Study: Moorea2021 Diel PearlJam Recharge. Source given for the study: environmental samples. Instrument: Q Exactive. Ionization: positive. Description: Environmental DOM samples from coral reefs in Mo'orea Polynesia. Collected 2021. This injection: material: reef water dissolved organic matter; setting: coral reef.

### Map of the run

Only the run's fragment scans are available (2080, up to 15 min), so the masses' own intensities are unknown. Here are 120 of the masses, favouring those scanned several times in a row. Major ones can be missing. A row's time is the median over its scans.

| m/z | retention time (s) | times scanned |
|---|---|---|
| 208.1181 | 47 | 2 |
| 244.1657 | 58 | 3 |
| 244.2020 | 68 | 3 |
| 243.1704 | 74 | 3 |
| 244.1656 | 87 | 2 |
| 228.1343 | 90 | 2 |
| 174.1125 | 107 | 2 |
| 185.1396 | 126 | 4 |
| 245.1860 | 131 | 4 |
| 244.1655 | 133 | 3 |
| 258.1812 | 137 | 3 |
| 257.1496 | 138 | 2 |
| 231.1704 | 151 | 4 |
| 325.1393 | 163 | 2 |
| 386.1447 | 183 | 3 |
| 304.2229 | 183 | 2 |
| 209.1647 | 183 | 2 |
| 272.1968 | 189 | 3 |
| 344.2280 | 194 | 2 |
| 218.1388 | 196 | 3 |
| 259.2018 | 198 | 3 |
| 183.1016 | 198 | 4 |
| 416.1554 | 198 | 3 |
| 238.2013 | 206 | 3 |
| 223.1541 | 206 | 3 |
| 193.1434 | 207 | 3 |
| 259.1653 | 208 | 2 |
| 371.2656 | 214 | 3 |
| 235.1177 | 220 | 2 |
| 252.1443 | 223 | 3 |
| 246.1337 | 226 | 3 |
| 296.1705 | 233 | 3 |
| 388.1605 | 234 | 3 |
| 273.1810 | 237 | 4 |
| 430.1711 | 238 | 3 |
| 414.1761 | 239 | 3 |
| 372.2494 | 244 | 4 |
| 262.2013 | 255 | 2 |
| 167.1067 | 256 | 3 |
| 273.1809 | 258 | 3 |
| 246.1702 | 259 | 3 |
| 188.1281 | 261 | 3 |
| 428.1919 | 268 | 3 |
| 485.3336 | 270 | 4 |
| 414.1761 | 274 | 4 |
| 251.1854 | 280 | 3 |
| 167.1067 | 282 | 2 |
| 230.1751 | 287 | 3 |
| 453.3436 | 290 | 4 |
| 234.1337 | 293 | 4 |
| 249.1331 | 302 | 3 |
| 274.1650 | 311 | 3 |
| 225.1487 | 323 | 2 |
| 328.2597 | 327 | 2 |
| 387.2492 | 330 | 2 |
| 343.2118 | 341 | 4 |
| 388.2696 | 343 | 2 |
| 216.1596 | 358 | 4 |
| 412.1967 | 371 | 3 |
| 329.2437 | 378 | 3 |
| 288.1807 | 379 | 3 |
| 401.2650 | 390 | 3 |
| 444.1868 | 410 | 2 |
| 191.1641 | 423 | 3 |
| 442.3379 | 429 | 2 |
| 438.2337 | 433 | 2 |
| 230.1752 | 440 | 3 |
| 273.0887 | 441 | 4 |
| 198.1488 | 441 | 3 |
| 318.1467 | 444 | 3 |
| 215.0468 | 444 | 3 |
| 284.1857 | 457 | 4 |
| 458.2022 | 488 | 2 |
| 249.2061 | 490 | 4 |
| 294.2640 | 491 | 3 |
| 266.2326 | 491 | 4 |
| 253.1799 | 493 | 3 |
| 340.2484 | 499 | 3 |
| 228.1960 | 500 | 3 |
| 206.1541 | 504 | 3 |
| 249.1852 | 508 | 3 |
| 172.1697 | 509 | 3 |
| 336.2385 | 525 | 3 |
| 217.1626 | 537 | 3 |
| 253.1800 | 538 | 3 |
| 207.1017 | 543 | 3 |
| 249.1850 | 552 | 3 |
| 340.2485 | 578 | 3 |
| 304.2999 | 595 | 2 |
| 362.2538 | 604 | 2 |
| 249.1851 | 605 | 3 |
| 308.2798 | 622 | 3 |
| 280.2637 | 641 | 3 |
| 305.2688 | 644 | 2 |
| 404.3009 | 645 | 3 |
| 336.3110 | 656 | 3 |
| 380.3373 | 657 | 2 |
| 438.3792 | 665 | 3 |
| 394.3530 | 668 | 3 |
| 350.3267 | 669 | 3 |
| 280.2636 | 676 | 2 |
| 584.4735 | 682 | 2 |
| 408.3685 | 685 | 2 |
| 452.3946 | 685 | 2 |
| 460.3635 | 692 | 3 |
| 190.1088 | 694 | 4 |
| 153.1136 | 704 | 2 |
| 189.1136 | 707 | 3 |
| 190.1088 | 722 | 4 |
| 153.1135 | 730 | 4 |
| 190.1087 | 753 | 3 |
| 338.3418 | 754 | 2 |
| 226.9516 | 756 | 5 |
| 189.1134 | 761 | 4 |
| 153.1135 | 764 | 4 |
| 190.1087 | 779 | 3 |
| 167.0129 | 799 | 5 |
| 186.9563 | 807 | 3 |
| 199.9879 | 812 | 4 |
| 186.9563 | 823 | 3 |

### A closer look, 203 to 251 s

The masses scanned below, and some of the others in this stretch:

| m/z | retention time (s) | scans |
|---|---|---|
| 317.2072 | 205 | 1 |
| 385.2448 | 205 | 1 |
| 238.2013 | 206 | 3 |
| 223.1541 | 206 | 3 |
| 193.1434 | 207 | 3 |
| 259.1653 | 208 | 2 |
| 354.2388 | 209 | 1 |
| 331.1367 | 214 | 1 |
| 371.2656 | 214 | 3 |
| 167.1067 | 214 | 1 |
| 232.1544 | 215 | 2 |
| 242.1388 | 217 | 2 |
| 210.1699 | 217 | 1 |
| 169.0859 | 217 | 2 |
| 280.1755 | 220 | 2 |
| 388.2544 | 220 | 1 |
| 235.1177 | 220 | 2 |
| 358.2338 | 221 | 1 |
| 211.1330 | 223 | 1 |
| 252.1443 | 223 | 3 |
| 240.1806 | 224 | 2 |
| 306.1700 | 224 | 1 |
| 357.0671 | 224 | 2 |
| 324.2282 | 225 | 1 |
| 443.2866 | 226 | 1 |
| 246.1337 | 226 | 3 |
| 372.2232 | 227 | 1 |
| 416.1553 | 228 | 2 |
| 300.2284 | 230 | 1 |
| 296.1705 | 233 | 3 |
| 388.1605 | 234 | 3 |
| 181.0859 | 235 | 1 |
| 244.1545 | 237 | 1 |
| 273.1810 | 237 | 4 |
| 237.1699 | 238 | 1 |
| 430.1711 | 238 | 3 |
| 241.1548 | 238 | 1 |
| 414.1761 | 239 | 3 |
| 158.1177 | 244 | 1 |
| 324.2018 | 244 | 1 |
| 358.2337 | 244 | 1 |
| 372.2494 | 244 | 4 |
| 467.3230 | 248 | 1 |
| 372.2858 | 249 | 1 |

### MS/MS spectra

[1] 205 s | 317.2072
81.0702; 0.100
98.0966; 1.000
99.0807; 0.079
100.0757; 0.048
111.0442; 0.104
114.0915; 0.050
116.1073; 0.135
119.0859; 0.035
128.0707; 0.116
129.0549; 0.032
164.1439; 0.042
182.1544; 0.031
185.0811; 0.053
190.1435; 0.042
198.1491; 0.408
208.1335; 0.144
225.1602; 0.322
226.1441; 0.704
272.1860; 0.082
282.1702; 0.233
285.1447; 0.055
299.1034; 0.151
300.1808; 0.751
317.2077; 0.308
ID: Ion formula C15H29N2O5+; adduct and structure open.
Peak assignments: 317.2077 C15H29N2O5+ (precursor) | 300.1808 C15H26NO5+ (NH3 lost) | 282.1702 C15H24NO4+ (H2O + NH3 lost) | 272.1860 C14H26NO4+ (CH3NO lost) | 226.1441 C12H20NO3+ (C3H9NO2 lost) | 225.1602 C12H21N2O2+ (C3H8O3 lost) | 208.1335 C12H18NO2+ | 198.1491 C11H20NO2+ | 190.1435 C9H20NO3+ | 185.0811 C9H13O4+ | 164.1439 C11H18N+ | 128.0707 C6H10NO2+ | 116.1073 C6H14NO+ | 114.0915 C6H12NO+ | 111.0442 C6H7O2+ | 100.0757 C5H10NO+ | 99.0807 C6H11O+ | 98.0966 C6H12N+ | 81.0702 C6H9+

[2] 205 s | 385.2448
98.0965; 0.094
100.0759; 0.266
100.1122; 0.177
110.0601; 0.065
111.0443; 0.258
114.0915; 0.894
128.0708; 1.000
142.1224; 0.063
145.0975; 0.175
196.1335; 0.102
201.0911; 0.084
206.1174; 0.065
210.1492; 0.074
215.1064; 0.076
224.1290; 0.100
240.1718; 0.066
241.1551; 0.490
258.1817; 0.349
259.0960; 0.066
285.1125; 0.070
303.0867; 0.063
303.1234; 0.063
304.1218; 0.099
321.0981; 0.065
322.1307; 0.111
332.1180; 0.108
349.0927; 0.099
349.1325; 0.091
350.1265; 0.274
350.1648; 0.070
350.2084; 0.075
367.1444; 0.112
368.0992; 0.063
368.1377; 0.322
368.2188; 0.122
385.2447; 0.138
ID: Ion C18H33N4O5+, likely [M+H]+ of C18H32N4O5; structure open.
Peak assignments: 385.2447 C18H33N4O5+ (precursor) | 368.2188 C18H30N3O5+ (NH3 lost) | 350.2084 C18H28N3O4+ (H2O + NH3 lost) | 258.1817 C12H24N3O3+ | 241.1551 C12H21N2O3+ | 240.1718 C12H22N3O2+ | 224.1290 C12H18NO3+ | 210.1492 C12H20NO2+ | 206.1174 C12H16NO2+ | 201.0911 C13H13O2+ | 196.1335 C11H18NO2+ | 145.0975 C6H13N2O2+ | 142.1224 C8H16NO+ | 128.0708 C6H10NO2+ | 114.0915 C6H12NO+ | 111.0443 C6H7O2+ | 110.0601 C6H8NO+ | 100.1122 C6H14N+ | 100.0759 C5H10NO+ | 98.0965 C6H12N+

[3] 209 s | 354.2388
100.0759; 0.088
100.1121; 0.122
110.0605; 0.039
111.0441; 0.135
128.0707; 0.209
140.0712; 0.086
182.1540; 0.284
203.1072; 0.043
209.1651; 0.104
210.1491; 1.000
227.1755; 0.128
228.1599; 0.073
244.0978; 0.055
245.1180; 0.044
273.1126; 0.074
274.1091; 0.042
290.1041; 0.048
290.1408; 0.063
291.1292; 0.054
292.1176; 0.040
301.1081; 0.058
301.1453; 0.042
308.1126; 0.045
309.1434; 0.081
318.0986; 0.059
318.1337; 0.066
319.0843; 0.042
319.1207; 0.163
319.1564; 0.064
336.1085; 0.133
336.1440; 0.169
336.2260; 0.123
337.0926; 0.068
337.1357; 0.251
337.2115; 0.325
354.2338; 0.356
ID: Ion formula probably C18H32N3O4+.
Peak assignments: 337.2115 C18H29N2O4+ (NH3 lost) | 228.1599 C12H22NO3+ | 227.1755 C12H23N2O2+ | 210.1491 C12H20NO2+ | 209.1651 C12H21N2O+ | 182.1540 C11H20NO+ | 140.0712 C7H10NO2+ | 128.0707 C6H10NO2+ | 111.0441 C6H7O2+ | 100.1121 C6H14N+ | 100.0759 C5H10NO+

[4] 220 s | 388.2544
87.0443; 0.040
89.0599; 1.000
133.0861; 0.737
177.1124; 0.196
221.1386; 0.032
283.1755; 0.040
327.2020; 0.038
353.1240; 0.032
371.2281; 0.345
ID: C16H34O9, seen as [M+NH4]+; assigned to Octaethylene glycol, OCCOCCOCCOCCOCCOCCOCCOCCO. Likely class: Organooxygen compounds.
Peak assignments: 371.2281 C16H35O9+ (NH3 lost) | 283.1755 C12H27O7+ | 177.1124 C8H17O4+ | 133.0861 C6H13O3+ | 89.0599 C4H9O2+ | 87.0443 C4H7O2+
Structure candidates for C16H34O9 [M+NH4]+, most likely first: Octaethylene glycol, OCCOCCOCCOCCOCCOCCOCCOCCO (91%) | something else (9%)

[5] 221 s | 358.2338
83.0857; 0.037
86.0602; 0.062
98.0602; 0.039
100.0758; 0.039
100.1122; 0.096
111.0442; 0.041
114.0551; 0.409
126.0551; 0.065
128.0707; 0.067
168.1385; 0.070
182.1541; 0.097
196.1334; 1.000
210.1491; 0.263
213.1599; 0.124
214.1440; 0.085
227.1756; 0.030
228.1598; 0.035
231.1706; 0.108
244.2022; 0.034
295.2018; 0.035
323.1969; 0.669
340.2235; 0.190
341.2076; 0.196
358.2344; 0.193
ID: Ion C17H32N3O5+, likely [M+H]+ of C17H31N3O5; structure open.
Peak assignments: 358.2344 C17H32N3O5+ (precursor) | 341.2076 C17H29N2O5+ (NH3 lost) | 340.2235 C17H30N3O4+ (H2O lost) | 323.1969 C17H27N2O4+ (H2O + NH3 lost) | 231.1706 C11H23N2O3+ | 214.1440 C11H20NO3+ | 213.1599 C11H21N2O2+ | 210.1491 C12H20NO2+ | 196.1334 C11H18NO2+ | 182.1541 C11H20NO+ | 168.1385 C10H18NO+ | 128.0707 C6H10NO2+ | 126.0551 C6H8NO2+ | 114.0551 C5H8NO2+ | 111.0442 C6H7O2+ | 100.1122 C6H14N+ | 86.0602 C4H8NO+

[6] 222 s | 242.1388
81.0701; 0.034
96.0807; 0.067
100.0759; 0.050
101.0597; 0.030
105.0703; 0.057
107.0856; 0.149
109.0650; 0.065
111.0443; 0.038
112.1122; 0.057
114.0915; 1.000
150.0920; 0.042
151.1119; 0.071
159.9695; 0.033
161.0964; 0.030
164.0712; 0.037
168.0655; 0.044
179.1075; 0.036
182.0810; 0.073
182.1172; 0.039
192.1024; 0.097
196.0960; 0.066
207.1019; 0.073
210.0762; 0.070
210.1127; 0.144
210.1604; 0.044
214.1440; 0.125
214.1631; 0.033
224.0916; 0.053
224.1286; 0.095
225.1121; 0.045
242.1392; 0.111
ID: Ion formula C12H20NO4+; adduct and structure open. A better scan would help confirm this.
Peak assignments: 242.1392 C12H20NO4+ (precursor) | 225.1121 C12H17O4+ (NH3 lost) | 224.1286 C12H18NO3+ (H2O lost) | 214.1440 C11H20NO3+ (CO lost) | 210.1127 C11H16NO3+ (CH4O lost) | 207.1019 C12H15O3+ (H2O + NH3 lost) | 196.0960 C10H14NO3+ (C2H6O lost) | 192.1024 C11H14NO2+ | 182.0810 C9H12NO3+ (C3H8O lost) | 168.0655 C8H10NO3+ (C4H10O lost) | 151.1119 C10H15O+ (C2H5NO3 lost) | 150.0920 C9H12NO+ (C3H8O3 lost) | 114.0915 C6H12NO+ | 112.1122 C7H14N+ | 109.0650 C7H9O+ | 107.0856 C8H11+ | 105.0703 C8H9+ | 100.0759 C5H10NO+ | 96.0807 C6H10N+

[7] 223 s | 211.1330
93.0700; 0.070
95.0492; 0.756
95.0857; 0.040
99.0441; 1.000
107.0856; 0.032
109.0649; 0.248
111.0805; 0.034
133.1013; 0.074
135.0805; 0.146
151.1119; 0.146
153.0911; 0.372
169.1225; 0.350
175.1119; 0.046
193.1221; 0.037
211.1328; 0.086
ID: Ion formula C12H19O3+; adduct and structure open.
Peak assignments: 211.1328 C12H19O3+ (precursor) | 175.1119 C12H15O+ (2 H2O lost) | 169.1225 C10H17O2+ (C2H2O lost) | 153.0911 C9H13O2+ (C3H6O lost) | 151.1119 C10H15O+ (C2H4O2 lost) | 135.0805 C9H11O+ (C3H8O2 lost) | 133.1013 C10H13+ (C2H6O3 lost) | 109.0649 C7H9O+ | 99.0441 C5H7O2+ | 95.0492 C6H7O+ | 93.0700 C7H9+

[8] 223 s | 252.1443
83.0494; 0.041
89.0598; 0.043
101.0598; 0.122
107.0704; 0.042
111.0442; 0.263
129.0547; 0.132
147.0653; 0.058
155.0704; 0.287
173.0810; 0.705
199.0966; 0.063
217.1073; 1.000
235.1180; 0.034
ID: Ion formula C10H22NO6+; adduct and structure open.
Peak assignments: 217.1073 C10H17O5+ (H2O + NH3 lost) | 199.0966 C10H15O4+ (2 H2O + NH3 lost) | 173.0810 C8H13O4+ | 155.0704 C8H11O3+ | 147.0653 C6H11O4+ | 129.0547 C6H9O3+ | 111.0442 C6H7O2+ | 107.0704 C4H11O3+ | 101.0598 C5H9O2+ | 89.0598 C4H9O2+ | 83.0494 C5H7O+

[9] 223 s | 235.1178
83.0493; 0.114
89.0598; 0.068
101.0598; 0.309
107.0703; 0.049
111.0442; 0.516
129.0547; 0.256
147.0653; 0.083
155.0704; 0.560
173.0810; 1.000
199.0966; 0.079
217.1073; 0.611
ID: [M+H]+ of C10H18O6; best candidate, uncertain: 6-[2-(2-hydroxyethoxy)ethoxy]-6-oxohexanoic acid, O=C(O)CCCCC(=O)OCCOCCO. Likely class: Hydroxy acids and derivatives.
Peak assignments: 217.1073 C10H17O5+ (H2O lost) | 199.0966 C10H15O4+ (2 H2O lost) | 173.0810 C8H13O4+ (C2H6O2 lost) | 155.0704 C8H11O3+ | 147.0653 C6H11O4+ (C4H8O2 lost) | 129.0547 C6H9O3+ | 111.0442 C6H7O2+ | 107.0703 C4H11O3+ | 101.0598 C5H9O2+ | 89.0598 C4H9O2+ | 83.0493 C5H7O+
Structure candidates for C10H18O6 [M+H]+, most likely first: 6-[2-(2-hydroxyethoxy)ethoxy]-6-oxohexanoic acid, O=C(O)CCCCC(=O)OCCOCCO (53%) | bis(2-hydroxyethyl) hexanedioate, O=C(CCCCC(=O)OCCO)OCCO (18%) | something else (29%)

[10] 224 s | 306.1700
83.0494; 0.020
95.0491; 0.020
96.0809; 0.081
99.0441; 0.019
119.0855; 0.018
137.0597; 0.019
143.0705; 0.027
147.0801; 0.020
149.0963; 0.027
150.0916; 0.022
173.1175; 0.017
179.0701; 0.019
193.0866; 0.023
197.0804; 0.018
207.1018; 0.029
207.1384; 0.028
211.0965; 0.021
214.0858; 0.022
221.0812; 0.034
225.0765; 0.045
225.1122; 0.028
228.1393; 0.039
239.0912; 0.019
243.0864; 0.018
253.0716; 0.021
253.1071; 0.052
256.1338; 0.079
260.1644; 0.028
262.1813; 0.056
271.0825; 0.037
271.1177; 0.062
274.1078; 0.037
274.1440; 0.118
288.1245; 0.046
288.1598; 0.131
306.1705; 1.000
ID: Ion C17H24NO4+, likely [M+H]+ of C17H23NO4; structure open.
Peak assignments: 306.1705 C17H24NO4+ (precursor) | 288.1598 C17H22NO3+ (H2O lost) | 274.1440 C16H20NO3+ (CH4O lost) | 262.1813 C16H24NO2+ (CO2 lost) | 260.1644 C16H22NO2+ (CH2O2 lost) | 256.1338 C16H18NO2+ | 228.1393 C15H18NO+ (C2H6O3 lost) | 225.1122 C12H17O4+ (C5H7N lost) | 221.0812 C12H13O4+ (C5H11N lost) | 211.0965 C11H15O4+ (C6H9N lost) | 207.1384 C13H19O2+ (C4H5NO2 lost) | 207.1018 C12H15O3+ (C5H9NO lost) | 197.0804 C10H13O4+ | 193.0866 C11H13O3+ | 179.0701 C10H11O3+ | 173.1175 C9H17O3+ | 150.0916 C9H12NO+ | 149.0963 C10H13O+ | 147.0801 C10H11O+ | 143.0705 C7H11O3+ | 137.0597 C8H9O2+ | 119.0855 C9H11+ | 99.0441 C5H7O2+ | 96.0809 C6H10N+ | 95.0491 C6H7O+ | 83.0494 C5H7O+

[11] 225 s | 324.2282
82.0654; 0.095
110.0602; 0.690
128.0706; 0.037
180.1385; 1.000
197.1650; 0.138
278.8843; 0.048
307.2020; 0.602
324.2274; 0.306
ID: Ion formula C17H30N3O3+; adduct and structure open.
Peak assignments: 324.2274 C17H30N3O3+ (precursor) | 307.2020 C17H27N2O3+ (NH3 lost) | 197.1650 C11H21N2O+ | 180.1385 C11H18NO+ | 110.0602 C6H8NO+ | 82.0654 C5H8N+

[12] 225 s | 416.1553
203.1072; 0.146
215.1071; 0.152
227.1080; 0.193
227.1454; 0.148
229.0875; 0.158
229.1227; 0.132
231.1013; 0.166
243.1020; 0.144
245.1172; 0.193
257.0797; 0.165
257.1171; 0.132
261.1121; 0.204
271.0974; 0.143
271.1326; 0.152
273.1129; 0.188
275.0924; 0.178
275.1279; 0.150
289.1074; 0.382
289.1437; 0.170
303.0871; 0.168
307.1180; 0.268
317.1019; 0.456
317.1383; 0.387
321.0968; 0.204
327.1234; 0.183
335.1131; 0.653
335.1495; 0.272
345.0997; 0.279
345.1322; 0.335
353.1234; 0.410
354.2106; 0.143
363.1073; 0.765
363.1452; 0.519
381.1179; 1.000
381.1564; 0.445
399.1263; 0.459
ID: Ion C18H26NO10+, likely [M+NH4]+ of C18H22O10; structure open.
Peak assignments: 381.1179 C18H21O9+ (H2O + NH3 lost) | 363.1073 C18H19O8+ (2 H2O + NH3 lost) | 353.1234 C17H21O8+ (CH5NO2 lost) | 335.1131 C17H19O7+ | 321.0968 C16H17O7+ | 317.1019 C17H17O6+ | 307.1180 C16H19O6+ | 303.0871 C16H15O6+ | 289.1437 C17H21O4+ | 289.1074 C16H17O5+ | 275.1279 C16H19O4+ | 275.0924 C15H15O5+ | 273.1129 C16H17O4+ | 271.1326 C17H19O3+ | 271.0974 C16H15O4+ | 261.1121 C15H17O4+ | 257.1171 C16H17O3+ | 245.1172 C15H17O3+ | 243.1020 C15H15O3+ | 231.1013 C14H15O3+ | 229.1227 C15H17O2+ | 215.1071 C14H15O2+ | 203.1072 C13H15O2+

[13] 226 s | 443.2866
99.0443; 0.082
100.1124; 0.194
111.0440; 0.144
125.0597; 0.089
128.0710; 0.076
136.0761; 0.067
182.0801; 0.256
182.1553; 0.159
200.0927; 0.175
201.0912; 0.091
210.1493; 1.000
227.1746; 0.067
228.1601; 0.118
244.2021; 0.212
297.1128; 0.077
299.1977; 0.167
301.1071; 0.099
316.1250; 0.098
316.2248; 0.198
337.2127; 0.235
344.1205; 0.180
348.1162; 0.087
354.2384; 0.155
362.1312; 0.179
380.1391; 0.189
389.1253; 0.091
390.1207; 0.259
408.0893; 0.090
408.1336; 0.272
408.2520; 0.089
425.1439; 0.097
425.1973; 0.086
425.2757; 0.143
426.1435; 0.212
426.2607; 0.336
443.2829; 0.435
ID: Ion C21H39N4O6+, likely [M+H]+ of C21H38N4O6; structure open. Likely class: Carboxylic acids and derivatives.
Peak assignments: 443.2829 C21H39N4O6+ (precursor) | 426.2607 C21H36N3O6+ (NH3 lost) | 425.2757 C21H37N4O5+ (H2O lost) | 354.2384 C18H32N3O4+ (C3H7NO2 lost) | 337.2127 C18H29N2O4+ | 299.1977 C15H27N2O4+ | 244.2021 C12H26N3O2+ | 228.1601 C12H22NO3+ | 227.1746 C12H23N2O2+ | 210.1493 C12H20NO2+ | 201.0912 C13H13O2+ | 200.0927 C9H14NO4+ | 182.0801 C7H10N4O2+• | 136.0761 C8H10NO+ | 128.0710 C6H10NO2+ | 125.0597 C7H9O2+ | 111.0440 C6H7O2+ | 100.1124 C6H14N+ | 99.0443 C5H7O2+

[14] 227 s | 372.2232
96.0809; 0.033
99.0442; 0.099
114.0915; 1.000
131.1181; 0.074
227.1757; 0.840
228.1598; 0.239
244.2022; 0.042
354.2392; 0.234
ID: Ion formula C15H34NO9+; adduct and structure open.
Peak assignments: 228.1598 C12H22NO3+ | 99.0442 C5H7O2+

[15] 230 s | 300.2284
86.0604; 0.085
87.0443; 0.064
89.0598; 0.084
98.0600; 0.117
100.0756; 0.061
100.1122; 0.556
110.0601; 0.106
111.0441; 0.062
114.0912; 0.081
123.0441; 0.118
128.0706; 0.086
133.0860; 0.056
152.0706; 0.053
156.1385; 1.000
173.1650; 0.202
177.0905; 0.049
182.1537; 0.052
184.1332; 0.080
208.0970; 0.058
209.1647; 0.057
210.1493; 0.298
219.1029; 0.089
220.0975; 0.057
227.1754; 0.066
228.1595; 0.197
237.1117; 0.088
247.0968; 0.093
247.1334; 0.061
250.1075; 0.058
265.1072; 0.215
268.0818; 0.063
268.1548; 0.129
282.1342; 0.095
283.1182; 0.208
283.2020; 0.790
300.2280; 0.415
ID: Ion C15H30N3O3+, likely [M+H]+ of C15H29N3O3; structure open.
Peak assignments: 300.2280 C15H30N3O3+ (precursor) | 283.2020 C15H27N2O3+ (NH3 lost) | 228.1595 C12H22NO3+ (C3H8N2 lost) | 227.1754 C12H23N2O2+ (C3H7NO lost) | 210.1493 C12H20NO2+ (C3H10N2O lost) | 209.1647 C12H21N2O+ (C3H9NO2 lost) | 184.1332 C10H18NO2+ | 182.1537 C11H20NO+ | 173.1650 C9H21N2O+ | 156.1385 C9H18NO+ | 152.0706 C8H10NO2+ | 128.0706 C6H10NO2+ | 123.0441 C7H7O2+ | 114.0912 C6H12NO+ | 111.0441 C6H7O2+ | 110.0601 C6H8NO+ | 100.1122 C6H14N+ | 100.0756 C5H10NO+ | 98.0600 C5H8NO+ | 87.0443 C4H7O2+ | 86.0604 C4H8NO+

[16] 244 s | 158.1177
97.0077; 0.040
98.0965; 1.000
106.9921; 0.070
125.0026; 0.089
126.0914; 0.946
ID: Ion C8H16NO2+, likely [M+H]+ of C8H15NO2; structure open.
Peak assignments: 126.0914 C7H12NO+ (CH4O lost) | 98.0965 C6H12N+ (C2H4O2 lost)
Structure candidates for C8H15NO2 [M+H]+, most likely first: methyl (3S)-1-methylpiperidine-3-carboxylate, COC(=O)C1CCCN(C)C1 (43%) | methyl 1-methylpiperidine-4-carboxylate, COC(=O)C1CCN(C)CC1 (4%) | something else (53%)

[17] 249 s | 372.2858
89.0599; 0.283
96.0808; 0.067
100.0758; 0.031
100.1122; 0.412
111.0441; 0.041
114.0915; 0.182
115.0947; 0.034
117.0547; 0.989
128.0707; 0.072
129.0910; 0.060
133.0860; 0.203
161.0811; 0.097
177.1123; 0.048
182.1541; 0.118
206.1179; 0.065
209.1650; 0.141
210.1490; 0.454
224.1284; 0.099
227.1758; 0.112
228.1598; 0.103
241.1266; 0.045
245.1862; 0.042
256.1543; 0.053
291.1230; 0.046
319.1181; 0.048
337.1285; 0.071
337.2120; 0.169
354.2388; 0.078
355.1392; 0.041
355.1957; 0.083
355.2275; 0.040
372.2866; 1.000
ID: Ion formula probably C19H38N3O4+.
Peak assignments: 372.2866 C19H38N3O4+ (precursor) | 256.1543 C13H22NO4+ | 245.1862 C12H25N2O3+ | 228.1598 C12H22NO3+ | 227.1758 C12H23N2O2+ | 210.1490 C12H20NO2+ | 209.1650 C12H21N2O+ | 182.1541 C11H20NO+ | 161.0811 C7H13O4+ | 129.0910 C7H13O2+ | 128.0707 C6H10NO2+ | 117.0547 C5H9O3+ | 114.0915 C6H12NO+ | 111.0441 C6H7O2+ | 100.1122 C6H14N+ | 96.0808 C6H10N+

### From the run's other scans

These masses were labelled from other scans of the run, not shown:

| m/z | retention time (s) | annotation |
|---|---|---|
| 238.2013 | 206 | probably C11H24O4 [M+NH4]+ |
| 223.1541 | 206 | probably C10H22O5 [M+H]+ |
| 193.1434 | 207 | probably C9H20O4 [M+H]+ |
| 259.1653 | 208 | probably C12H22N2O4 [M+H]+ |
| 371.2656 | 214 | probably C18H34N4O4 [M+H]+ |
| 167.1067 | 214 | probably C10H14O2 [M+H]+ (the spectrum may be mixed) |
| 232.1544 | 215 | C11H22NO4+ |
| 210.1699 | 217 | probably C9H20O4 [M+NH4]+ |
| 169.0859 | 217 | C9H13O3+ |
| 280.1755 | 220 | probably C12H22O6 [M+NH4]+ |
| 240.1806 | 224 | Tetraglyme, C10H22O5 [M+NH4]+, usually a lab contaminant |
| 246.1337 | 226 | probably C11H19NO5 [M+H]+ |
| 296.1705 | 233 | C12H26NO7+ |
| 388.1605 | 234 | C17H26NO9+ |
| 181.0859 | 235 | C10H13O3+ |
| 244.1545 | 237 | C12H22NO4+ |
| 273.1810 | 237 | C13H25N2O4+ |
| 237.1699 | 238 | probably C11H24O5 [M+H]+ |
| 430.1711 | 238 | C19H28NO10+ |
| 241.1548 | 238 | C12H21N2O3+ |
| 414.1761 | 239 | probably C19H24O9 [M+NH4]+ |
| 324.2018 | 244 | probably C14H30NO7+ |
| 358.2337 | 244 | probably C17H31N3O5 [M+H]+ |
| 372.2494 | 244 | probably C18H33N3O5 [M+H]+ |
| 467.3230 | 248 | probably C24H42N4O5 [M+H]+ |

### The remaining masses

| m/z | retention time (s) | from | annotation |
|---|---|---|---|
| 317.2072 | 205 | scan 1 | C15H29N2O5+ |
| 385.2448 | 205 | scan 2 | probably C18H32N4O5 [M+H]+ |
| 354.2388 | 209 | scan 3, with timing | probably [M+H-NH3]+ of the molecule that gives 371.2656 (C18H34N4O4) |
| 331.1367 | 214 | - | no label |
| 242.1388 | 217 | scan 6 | probably C12H20NO4+ |
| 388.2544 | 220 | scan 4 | Octaethylene glycol, C16H34O9 [M+NH4]+, usually a lab contaminant |
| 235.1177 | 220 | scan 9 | tentatively 6-[2-(2-hydroxyethoxy)ethoxy]-6-oxohexanoic acid, C10H18O6 [M+H]+, usually a lab contaminant |
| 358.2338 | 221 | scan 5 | probably C17H31N3O5 [M+H]+ |
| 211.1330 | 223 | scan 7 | C12H19O3+ |
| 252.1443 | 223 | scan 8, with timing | probably [M+NH4]+ of the molecule that gives 235.1177 (C10H18O6), usually a lab contaminant |
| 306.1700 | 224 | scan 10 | probably C17H23NO4 [M+H]+ |
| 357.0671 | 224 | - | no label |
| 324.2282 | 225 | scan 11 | C17H30N3O3+ |
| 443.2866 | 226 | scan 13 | probably C21H38N4O6 [M+H]+ |
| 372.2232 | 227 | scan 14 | C15H34NO9+ |
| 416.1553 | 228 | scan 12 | probably C18H22O10 [M+NH4]+ |
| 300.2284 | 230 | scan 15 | probably C15H29N3O3 [M+H]+ |
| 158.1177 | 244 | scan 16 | probably C8H15NO2 [M+H]+ |
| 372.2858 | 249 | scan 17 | tentatively C19H38N3O4+ |

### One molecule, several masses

- At 214 s, 2 masses probably come from one molecule, C18H34N4O4: 371.2656 [M+H]+ and 354.2388 [M+H-NH3]+.
- At 220 s, 2 masses probably come from one molecule, tentatively 6-[2-(2-hydroxyethoxy)ethoxy]-6-oxohexanoic acid (C10H18O6), usually a lab contaminant: 235.1177 [M+H]+ and 252.1443 [M+NH4]+.